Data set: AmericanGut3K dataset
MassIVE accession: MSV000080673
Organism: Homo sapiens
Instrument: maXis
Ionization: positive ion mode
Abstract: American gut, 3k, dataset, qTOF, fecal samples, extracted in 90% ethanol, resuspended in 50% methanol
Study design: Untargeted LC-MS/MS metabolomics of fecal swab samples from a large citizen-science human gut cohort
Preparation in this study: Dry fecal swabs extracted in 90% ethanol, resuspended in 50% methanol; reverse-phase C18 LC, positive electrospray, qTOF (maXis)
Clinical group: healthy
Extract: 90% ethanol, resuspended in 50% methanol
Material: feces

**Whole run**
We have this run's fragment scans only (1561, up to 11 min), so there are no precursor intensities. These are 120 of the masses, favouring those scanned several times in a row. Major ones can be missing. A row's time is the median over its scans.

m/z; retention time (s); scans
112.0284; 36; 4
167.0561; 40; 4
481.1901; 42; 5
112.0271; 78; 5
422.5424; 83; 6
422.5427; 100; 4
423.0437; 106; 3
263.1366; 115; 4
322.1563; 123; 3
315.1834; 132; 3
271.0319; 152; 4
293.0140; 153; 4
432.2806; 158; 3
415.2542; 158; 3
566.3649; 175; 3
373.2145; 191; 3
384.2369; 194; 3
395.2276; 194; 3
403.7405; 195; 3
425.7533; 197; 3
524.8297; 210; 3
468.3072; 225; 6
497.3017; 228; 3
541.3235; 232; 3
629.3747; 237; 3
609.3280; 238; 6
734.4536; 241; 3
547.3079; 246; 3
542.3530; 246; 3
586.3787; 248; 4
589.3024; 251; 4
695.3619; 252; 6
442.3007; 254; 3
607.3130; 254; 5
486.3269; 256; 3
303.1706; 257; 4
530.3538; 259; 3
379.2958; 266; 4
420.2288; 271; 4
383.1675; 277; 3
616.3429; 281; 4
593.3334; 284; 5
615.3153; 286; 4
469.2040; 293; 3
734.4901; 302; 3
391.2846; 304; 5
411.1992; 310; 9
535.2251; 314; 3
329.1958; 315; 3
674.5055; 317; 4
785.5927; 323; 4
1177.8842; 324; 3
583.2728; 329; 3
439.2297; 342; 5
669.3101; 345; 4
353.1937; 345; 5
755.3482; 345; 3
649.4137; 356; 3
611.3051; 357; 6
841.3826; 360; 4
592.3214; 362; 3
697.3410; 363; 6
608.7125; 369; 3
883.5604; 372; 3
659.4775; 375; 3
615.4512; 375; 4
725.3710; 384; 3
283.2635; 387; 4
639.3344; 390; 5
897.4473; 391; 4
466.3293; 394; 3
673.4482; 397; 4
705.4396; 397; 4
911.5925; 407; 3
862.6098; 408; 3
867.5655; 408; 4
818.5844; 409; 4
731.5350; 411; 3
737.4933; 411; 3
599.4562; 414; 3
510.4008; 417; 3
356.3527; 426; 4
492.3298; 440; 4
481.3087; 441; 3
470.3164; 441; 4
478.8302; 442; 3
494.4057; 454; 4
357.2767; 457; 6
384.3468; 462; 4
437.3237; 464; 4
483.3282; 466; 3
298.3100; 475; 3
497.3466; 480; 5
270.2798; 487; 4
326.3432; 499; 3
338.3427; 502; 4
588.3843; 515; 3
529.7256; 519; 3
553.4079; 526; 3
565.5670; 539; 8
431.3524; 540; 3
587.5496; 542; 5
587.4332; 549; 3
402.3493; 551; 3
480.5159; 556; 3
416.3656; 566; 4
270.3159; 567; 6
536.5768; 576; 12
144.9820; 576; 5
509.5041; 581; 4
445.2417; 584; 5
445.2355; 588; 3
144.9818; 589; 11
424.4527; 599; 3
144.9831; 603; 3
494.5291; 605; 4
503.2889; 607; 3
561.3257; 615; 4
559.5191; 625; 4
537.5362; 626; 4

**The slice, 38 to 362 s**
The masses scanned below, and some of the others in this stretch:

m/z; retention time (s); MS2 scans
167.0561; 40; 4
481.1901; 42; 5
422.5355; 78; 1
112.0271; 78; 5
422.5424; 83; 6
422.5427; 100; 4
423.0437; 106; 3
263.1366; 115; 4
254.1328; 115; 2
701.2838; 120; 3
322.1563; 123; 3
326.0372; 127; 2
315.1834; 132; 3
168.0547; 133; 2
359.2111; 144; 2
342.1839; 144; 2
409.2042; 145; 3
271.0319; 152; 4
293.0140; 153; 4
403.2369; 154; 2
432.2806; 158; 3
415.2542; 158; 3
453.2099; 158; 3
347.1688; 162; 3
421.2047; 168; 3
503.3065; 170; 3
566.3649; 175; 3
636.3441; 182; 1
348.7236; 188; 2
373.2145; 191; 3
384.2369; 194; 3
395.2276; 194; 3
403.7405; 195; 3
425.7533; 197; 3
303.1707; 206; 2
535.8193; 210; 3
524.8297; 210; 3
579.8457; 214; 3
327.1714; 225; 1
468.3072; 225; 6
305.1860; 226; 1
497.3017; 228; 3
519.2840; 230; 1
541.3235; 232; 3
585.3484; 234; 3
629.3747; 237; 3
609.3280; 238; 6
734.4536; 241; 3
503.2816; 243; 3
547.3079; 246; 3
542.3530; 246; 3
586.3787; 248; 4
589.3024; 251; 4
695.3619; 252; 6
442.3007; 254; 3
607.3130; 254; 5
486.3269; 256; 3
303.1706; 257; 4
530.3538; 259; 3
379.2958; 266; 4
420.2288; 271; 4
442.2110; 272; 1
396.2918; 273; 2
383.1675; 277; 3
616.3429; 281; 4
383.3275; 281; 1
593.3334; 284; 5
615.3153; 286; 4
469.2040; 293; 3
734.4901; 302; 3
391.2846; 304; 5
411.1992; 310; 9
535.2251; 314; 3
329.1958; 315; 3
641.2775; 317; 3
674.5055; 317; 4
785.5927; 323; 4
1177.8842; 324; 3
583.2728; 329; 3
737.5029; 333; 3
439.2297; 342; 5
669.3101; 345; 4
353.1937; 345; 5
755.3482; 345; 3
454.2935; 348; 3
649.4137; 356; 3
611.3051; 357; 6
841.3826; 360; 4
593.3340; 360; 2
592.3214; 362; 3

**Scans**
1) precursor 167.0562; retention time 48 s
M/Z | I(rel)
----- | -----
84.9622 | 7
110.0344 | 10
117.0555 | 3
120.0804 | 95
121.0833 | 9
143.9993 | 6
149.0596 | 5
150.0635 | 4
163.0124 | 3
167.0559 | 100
Best ion formula, uncertain: C6H7N4O2+. This scan alone may not settle the call.

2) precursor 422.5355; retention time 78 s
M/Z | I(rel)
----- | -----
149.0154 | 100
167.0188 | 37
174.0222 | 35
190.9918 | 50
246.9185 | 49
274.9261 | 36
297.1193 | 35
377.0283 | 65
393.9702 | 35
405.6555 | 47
Formula: undetermined. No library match.

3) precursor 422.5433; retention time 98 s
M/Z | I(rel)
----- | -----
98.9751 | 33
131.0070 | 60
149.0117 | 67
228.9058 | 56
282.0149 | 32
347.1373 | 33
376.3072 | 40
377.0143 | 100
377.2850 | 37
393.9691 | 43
Formula: undetermined. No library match.

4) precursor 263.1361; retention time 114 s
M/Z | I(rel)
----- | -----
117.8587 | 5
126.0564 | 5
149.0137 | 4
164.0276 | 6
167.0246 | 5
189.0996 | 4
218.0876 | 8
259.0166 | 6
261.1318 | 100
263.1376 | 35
Best ion formula, uncertain: C12H20N2NaO3+. This ion alone may not settle the call.

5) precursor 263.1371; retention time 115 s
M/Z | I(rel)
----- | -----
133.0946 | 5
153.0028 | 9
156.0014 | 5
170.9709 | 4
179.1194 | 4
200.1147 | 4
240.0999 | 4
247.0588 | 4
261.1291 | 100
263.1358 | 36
Best ion formula, uncertain: C12H20N2NaO3+. This ion alone may not settle the call.

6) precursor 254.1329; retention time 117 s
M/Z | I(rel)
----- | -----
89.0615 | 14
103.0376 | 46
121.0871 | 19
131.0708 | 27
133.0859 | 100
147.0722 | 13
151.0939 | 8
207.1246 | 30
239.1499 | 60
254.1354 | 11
Formula: undetermined. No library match.

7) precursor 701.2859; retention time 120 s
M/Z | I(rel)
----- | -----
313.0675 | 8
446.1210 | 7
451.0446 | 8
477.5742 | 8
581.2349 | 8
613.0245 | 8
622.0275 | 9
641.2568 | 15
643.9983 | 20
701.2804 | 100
Best ion formula, uncertain: C27H50NaO19+. This ion alone may not settle the call.

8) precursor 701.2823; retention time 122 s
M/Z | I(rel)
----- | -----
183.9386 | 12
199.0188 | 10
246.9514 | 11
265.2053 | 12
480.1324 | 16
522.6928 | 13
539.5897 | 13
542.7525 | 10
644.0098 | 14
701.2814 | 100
Best ion formula, uncertain: C27H50NaO19+. This ion alone may not settle the call.

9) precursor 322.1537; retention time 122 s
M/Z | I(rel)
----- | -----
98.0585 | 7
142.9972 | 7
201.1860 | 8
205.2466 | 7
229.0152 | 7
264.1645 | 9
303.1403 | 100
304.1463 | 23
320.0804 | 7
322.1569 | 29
Best ion formula, uncertain: C19H20N3O2+. This scan alone may not settle the call.

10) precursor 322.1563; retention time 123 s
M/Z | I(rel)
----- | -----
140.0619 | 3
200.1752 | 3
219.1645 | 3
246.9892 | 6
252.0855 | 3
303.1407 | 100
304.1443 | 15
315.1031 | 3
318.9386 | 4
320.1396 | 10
Best ion formula, uncertain: C19H20N3O2+. This scan alone may not settle the call.

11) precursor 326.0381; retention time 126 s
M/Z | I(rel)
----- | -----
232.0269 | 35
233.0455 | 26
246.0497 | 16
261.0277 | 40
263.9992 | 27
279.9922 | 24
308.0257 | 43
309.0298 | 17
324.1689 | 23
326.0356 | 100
Best ion formula, uncertain: C11H12N5O3S2+. This scan alone may not settle the call.

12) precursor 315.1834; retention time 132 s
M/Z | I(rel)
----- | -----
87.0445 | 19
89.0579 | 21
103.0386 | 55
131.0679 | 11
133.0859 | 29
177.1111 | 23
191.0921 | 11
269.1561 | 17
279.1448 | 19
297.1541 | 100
Reads as magnesium adduct ion (MgC15H31O3S+). (p = 0.50)

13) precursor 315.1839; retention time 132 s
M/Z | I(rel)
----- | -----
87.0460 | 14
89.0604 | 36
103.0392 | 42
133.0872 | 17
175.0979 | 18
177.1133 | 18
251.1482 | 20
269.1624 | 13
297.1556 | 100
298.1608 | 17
Reads as magnesium adduct ion (MgC15H31O3S+). (p = 0.50)

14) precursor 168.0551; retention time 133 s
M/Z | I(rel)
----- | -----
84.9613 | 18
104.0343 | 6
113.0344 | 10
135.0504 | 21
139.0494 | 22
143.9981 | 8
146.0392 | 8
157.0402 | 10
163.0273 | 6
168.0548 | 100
Formula: undetermined. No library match.

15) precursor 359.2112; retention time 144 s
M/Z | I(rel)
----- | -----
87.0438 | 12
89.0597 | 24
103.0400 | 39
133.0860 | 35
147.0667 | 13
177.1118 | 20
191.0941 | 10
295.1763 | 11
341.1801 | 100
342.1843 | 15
Reads as magnesium adduct ion (MgC17H35O4S+). (p = 0.81)

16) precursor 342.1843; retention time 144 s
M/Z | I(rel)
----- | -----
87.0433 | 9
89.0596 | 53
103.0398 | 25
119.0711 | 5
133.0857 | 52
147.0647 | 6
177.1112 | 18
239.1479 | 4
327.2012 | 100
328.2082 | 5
Reads as magnesium adduct ion (MgC18H28N3S+). (p = 0.64)

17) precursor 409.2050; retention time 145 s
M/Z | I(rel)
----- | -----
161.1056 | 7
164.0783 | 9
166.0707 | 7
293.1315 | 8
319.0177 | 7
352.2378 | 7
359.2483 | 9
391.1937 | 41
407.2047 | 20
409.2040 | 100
Losses from the precursor: H2O to 391.1937. Formula: undetermined. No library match.

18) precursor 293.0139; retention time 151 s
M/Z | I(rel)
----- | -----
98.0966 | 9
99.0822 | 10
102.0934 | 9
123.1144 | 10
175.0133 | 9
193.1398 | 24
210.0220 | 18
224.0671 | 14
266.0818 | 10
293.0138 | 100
Composition C9H10N4NaO2S2+; not identified further. This ion alone may not settle the call.

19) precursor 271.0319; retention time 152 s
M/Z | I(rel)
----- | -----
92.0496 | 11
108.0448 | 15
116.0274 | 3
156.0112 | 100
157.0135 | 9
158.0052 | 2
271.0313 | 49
Neutral formula C9H10N4O2S2 ([M+H]+); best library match sulfamethizole, SMILES Cc1nnc(NS(=O)(=O)c2ccc(N)cc2)s1. Compound class: Benzenoids > Benzene and substituted derivatives.
Peak assignments: m/z 92.0496 C6H6N+ (*c1ccc(N)cc1); m/z 108.0448 C6H6NO+ (C3H5N3OS2 lost); m/z 116.0274 C3H6N3S+ (C6H5NO2S lost); m/z 156.0112 C6H6NO2S+ (*S(=O)(=O)c1ccc(N)cc1); m/z 271.0313 C9H11N4O2S2+ (precursor)

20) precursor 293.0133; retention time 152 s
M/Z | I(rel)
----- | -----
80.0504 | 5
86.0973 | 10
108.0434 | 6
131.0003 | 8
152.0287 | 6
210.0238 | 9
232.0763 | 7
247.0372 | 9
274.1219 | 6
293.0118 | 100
Elutes with scan 19, and the two masses fit one molecule, C9H10N4O2S2, as [M+H]+ there and [M+Na]+ here. So this ion is probably C9H10N4NaO2S2+.

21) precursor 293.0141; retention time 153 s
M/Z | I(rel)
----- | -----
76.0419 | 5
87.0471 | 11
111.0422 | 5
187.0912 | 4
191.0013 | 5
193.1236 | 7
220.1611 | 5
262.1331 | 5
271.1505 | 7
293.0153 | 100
Comes out with scan 19, and the two masses fit one molecule, C9H10N4O2S2, as [M+H]+ there and [M+Na]+ here. So this ion is probably C9H10N4NaO2S2+.

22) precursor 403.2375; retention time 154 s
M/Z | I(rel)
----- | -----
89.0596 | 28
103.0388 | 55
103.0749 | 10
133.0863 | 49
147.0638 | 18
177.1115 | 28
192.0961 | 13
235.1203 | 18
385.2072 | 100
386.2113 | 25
Reads as magnesium adduct ion (MgC14H36N4O6Na+). (p = 0.73)

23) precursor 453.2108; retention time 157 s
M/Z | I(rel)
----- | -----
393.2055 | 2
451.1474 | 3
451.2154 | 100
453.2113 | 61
Best ion formula, uncertain: C18H38KO10+. This ion alone may not settle the call. Much of the strong signal is not assigned to this ion.

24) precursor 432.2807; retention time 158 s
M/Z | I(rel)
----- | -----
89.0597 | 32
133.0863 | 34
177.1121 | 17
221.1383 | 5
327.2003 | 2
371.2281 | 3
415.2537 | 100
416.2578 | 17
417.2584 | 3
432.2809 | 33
[M+NH4]+ of C18H38O10, probably Nonaethylene glycol, OCCOCCOCCOCCOCCOCCOCCOCCOCCO. (p = 0.87). Class: Organooxygen compounds.
Peak assignments: m/z 89.0597 C4H9O2+ (*CCOCCO); m/z 133.0863 C6H13O3+ (*CCOCCOCCO); m/z 177.1121 C8H17O4+ (*CCOCCOCCOCCO); m/z 221.1383 C10H21O5+ (*CCOCCOCCOCCOCCO); m/z 415.2537 C18H39O10+ (NH3 lost); m/z 432.2809 C18H42NO10+ (precursor)
Chance of each structure for C18H38O10 [M+NH4]+: 87% Nonaethylene glycol, OCCOCCOCCOCCOCCOCCOCCOCCOCCO; 13% other

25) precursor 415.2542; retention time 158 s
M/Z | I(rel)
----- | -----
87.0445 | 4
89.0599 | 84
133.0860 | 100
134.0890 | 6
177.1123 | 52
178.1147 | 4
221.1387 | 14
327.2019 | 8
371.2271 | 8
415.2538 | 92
Appears at about the same time as scan 24, and the two masses fit one molecule, C18H38O10, as [M+NH4]+ there and [M+H]+ here. Neutral formula C18H38O10 ([M+H]+); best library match Nonaethylene glycol, SMILES OCCOCCOCCOCCOCCOCCOCCOCCOCCO. Compound class: Organooxygen compounds.
Peak assignments: m/z 87.0445 C4H7O2+; m/z 89.0599 C4H9O2+ (*CCOCCO); m/z 133.0860 C6H13O3+ (*CCOCCOCCO); m/z 177.1123 C8H17O4+ (*CCOCCOCCOCCO); m/z 221.1387 C10H21O5+ (*CCOCCOCCOCCOCCO); m/z 327.2019 C14H31O8+ (*OCCOCCOCCOCCOCCOCCOCCO); m/z 371.2271 C16H35O9+ (C2H4O lost); m/z 415.2538 C18H39O10+ (precursor)

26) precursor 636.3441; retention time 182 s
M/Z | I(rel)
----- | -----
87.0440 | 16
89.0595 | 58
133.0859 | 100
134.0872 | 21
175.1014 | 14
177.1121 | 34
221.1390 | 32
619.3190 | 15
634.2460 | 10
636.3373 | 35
Best ion formula, uncertain: C26H54NO16+. (p = 0.57). Class: Carboxylic acids and derivatives.
Peak assignments: m/z 87.0440 C4H7O2+; m/z 89.0595 C4H9O2+; m/z 133.0859 C6H13O3+; m/z 177.1121 C8H17O4+; m/z 221.1390 C10H21O5+; m/z 619.3190 C26H51O16+ (NH3 lost); m/z 636.3373 C26H54NO16+ (precursor)

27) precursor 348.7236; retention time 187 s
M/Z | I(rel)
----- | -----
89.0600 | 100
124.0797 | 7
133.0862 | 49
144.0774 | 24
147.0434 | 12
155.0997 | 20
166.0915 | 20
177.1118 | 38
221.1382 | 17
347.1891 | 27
By mass alone: 133.0862 C6H13O3+, 89.0600 C4H9O2+. Commonly read as 133.0862 (polyethylene glycol unit), 89.0600 (polyethylene glycol unit), though other structures fit. Formula: undetermined. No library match.

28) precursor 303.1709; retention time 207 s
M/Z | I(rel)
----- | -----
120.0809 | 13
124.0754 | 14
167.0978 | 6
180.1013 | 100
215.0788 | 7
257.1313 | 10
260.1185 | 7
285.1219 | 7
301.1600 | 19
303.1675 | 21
Best ion formula, uncertain: C17H23N2O3+. (p = 0.61).
Peak assignments: m/z 120.0809 C8H10N+ (C9H13NO3 lost); m/z 124.0754 C7H10NO+ (C10H13NO2 lost); m/z 180.1013 C10H14NO2+ (C7H9NO lost); m/z 303.1675 C17H23N2O3+ (precursor)

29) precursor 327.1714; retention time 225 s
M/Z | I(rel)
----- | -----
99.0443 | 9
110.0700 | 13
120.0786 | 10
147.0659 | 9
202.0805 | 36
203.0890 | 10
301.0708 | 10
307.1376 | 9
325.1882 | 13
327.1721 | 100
By mass alone: 99.0443 C5H7O2+. Formula: undetermined. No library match.

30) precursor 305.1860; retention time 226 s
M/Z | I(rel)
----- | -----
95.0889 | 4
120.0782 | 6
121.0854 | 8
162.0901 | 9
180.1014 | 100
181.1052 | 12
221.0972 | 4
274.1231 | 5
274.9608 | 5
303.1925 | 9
C17H25N2O3+; most likely C17H24N2O3 as [M+H]+. No structure assigned. (p = 0.79).
Peak assignments: m/z 121.0854 C5H13O3+ (C12H12N2 lost); m/z 162.0901 C10H12NO+ (C7H13NO2 lost); m/z 180.1014 C10H14NO2+ (C7H11NO lost)

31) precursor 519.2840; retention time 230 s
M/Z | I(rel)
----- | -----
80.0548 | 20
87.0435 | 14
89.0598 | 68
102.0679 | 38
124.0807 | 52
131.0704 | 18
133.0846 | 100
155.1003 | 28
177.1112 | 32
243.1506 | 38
By mass alone: 131.0704 C6H11O3+, 89.0598 C4H9O2+, 87.0435 C4H7O2+. Commonly read as 89.0598 (polyethylene glycol unit), though other structures fit. Formula: undetermined. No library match.

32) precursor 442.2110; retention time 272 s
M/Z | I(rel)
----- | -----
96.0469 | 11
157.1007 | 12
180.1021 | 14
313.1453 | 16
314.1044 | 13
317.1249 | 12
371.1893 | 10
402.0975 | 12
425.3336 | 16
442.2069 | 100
Best ion formula, uncertain: C25H29N3NaO3+. This ion alone may not settle the call.

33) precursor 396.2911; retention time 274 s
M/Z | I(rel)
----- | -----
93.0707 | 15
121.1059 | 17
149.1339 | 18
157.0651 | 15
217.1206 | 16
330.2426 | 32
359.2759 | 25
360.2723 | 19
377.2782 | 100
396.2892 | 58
By mass alone: 93.0707 C7H9+. Formula: undetermined. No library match.

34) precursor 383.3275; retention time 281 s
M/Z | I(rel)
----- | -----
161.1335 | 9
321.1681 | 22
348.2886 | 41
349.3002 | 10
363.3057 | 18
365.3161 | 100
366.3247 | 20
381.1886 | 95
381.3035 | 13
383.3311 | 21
C22H43N2O3+; most likely C22H42N2O3 as [M+H]+. No structure assigned. This scan alone may not settle the call. (p = 0.87).
Peak assignments: m/z 348.2886 C22H38NO2+ (H2O + NH3 lost); m/z 365.3161 C22H41N2O2+ (H2O lost)

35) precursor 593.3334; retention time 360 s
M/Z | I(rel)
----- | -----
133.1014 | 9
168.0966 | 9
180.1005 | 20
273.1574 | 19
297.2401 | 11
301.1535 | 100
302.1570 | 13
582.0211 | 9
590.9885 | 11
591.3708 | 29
C33H45N4O6+; most likely C33H44N4O6 as [M+H]+. No structure assigned. (p = 0.81). Class: Tetrapyrroles and derivatives.
Peak assignments: m/z 133.1014 C10H13+; m/z 168.0966 C4H14N3O4+; m/z 301.1535 C17H21N2O3+
Chance of each structure for C33H44N4O6 [M+H]+: 25% Urobilinogen, CCC1=C(C)C(Cc2[nH]c(Cc3[nH]c(CC4NC(=O)C(C)=C4CC)c(C)c3CCC(=O)O)c(CCC(=O)O)c2C)NC1=O; 8% CCC1=C(C)C(Cc2[nH]c(C=C3NC(C=C4NC(=O)C(C)C4CC)C(C)=C3CCC(O)O)c(CCC(=O)O)c2C)=NC1=O; 6% CCC1=C(C)C(Cc2[nH]c(Cc3[nH]c(C=C4NC(=O)C(C)C4CC)c(C)c3CCC(O)O)c(CCC(=O)O)c2C)=NC1=O; 6% CCC1=C(C)C(Cc2[nH]c(Cc3[nH]c(C=C4NC(O)C(C)C4CC)c(C)c3CCC(=O)O)c(CCC(=O)O)c2C)=NC1=O; 3% CCC1=C(C)C(Cc2[nH]c(Cc3[nH]c(CC4NC(=O)C(C)C4CC)c(C)c3CCC(=O)O)c(CCC(=O)O)c2C)=NC1=O; 52% other

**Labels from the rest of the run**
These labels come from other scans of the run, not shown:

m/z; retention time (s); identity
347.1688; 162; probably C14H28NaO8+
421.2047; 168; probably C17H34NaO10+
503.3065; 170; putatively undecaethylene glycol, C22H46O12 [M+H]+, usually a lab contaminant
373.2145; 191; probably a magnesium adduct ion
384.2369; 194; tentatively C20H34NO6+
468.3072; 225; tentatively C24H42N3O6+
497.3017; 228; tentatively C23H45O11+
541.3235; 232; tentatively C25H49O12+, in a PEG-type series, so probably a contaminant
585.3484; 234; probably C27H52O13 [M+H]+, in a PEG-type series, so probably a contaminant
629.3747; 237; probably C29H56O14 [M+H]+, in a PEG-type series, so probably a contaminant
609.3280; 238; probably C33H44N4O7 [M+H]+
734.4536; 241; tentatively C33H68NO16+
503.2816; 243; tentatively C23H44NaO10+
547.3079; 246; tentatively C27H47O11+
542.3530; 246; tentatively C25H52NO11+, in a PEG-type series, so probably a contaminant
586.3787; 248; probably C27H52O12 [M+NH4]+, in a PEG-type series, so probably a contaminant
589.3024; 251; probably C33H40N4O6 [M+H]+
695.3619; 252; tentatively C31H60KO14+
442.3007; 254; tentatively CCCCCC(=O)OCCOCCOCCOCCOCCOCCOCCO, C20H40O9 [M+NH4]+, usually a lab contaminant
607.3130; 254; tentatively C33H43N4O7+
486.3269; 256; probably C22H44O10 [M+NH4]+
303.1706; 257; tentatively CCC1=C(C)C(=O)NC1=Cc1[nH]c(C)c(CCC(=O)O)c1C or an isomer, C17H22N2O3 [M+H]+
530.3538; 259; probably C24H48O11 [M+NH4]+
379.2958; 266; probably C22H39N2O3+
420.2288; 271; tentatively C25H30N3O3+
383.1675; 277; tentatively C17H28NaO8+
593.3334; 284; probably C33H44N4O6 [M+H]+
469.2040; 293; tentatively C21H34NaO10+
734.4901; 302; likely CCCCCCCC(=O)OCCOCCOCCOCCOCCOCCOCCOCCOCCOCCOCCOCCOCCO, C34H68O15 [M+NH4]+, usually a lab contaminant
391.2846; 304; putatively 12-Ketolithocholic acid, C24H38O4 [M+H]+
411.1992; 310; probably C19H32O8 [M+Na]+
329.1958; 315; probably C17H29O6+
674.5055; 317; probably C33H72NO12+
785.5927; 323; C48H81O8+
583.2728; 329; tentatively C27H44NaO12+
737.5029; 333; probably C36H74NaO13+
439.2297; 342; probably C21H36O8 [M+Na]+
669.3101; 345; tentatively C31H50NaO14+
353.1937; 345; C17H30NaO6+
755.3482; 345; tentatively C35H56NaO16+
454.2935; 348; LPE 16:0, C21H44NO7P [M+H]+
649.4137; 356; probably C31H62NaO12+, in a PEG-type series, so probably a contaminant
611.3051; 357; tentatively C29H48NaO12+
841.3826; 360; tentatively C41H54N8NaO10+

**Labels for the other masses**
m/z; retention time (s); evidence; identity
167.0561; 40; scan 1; tentatively C6H7N4O2+
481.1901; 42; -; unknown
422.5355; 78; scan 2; unknown
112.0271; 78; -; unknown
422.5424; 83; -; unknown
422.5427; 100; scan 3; unknown
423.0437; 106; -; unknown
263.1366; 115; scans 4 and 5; tentatively C12H20N2NaO3+
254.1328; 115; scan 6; unknown
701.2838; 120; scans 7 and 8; tentatively C27H50NaO19+
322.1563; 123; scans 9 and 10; tentatively C19H20N3O2+
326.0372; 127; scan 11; tentatively C11H12N5O3S2+
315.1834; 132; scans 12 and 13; probably a magnesium adduct ion, in a PEG-type series, so probably a contaminant
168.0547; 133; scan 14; unknown
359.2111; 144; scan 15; probably a magnesium adduct ion, in a PEG-type series, so probably a contaminant
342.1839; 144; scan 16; probably a magnesium adduct ion
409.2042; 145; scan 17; unknown
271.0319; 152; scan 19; putatively sulfamethizole, C9H10N4O2S2 [M+H]+, often an added standard
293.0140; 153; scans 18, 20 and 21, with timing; probably [M+Na]+ of the molecule that gives 271.0319 (putatively sulfamethizole), often an added standard
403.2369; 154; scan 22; probably a magnesium adduct ion, in a PEG-type series, so probably a contaminant
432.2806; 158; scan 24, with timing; probably [M+NH4]+ of the molecule that gives 415.2542 (putatively Nonaethylene glycol), usually a lab contaminant
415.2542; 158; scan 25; putatively Nonaethylene glycol, C18H38O10 [M+H]+, usually a lab contaminant
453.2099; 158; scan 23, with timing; probably [M+K]+ of the molecule that gives 415.2542 (putatively Nonaethylene glycol), usually a lab contaminant
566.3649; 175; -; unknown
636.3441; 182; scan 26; tentatively C26H54NO16+
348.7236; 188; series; probably a PEG-type polymer or detergent, one of a series with steps of C2H4O
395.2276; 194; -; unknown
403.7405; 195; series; probably a PEG-type polymer or detergent, one of a series with steps of C2H4O
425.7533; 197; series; probably a PEG-type polymer or detergent, one of a series with steps of C2H4O
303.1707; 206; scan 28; tentatively C17H23N2O3+
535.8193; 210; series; probably a PEG-type polymer or detergent, one of a series with steps of C2H4O
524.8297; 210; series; probably a PEG-type polymer or detergent, one of a series with steps of C2H4O
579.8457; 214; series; probably a PEG-type polymer or detergent, one of a series with steps of C2H4O
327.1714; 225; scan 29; unknown
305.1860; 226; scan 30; probably C17H24N2O3 [M+H]+
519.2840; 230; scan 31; unknown
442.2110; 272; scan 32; tentatively C25H29N3NaO3+
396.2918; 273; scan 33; unknown
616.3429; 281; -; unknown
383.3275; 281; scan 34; probably C22H42N2O3 [M+H]+
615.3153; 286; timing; probably [M+Na]+ of the molecule that gives 593.3334 (C33H44N4O6)
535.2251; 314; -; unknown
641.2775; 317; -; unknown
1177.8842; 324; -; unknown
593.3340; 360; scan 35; probably C33H44N4O6 [M+H]+
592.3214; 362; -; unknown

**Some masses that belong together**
- At 152 s, 2 masses probably come from one molecule, putatively sulfamethizole (C9H10N4O2S2), often an added standard: 271.0319 [M+H]+ and 293.0140 [M+Na]+.
- At 158 s, 3 masses probably come from one molecule, putatively Nonaethylene glycol (C18H38O10), usually a lab contaminant: 415.2542 [M+H]+, 432.2806 [M+NH4]+ and 453.2099 [M+K]+.
- At 284 s, 2 masses probably come from one molecule, C33H44N4O6: 593.3334 [M+H]+ and 615.3153 [M+Na]+.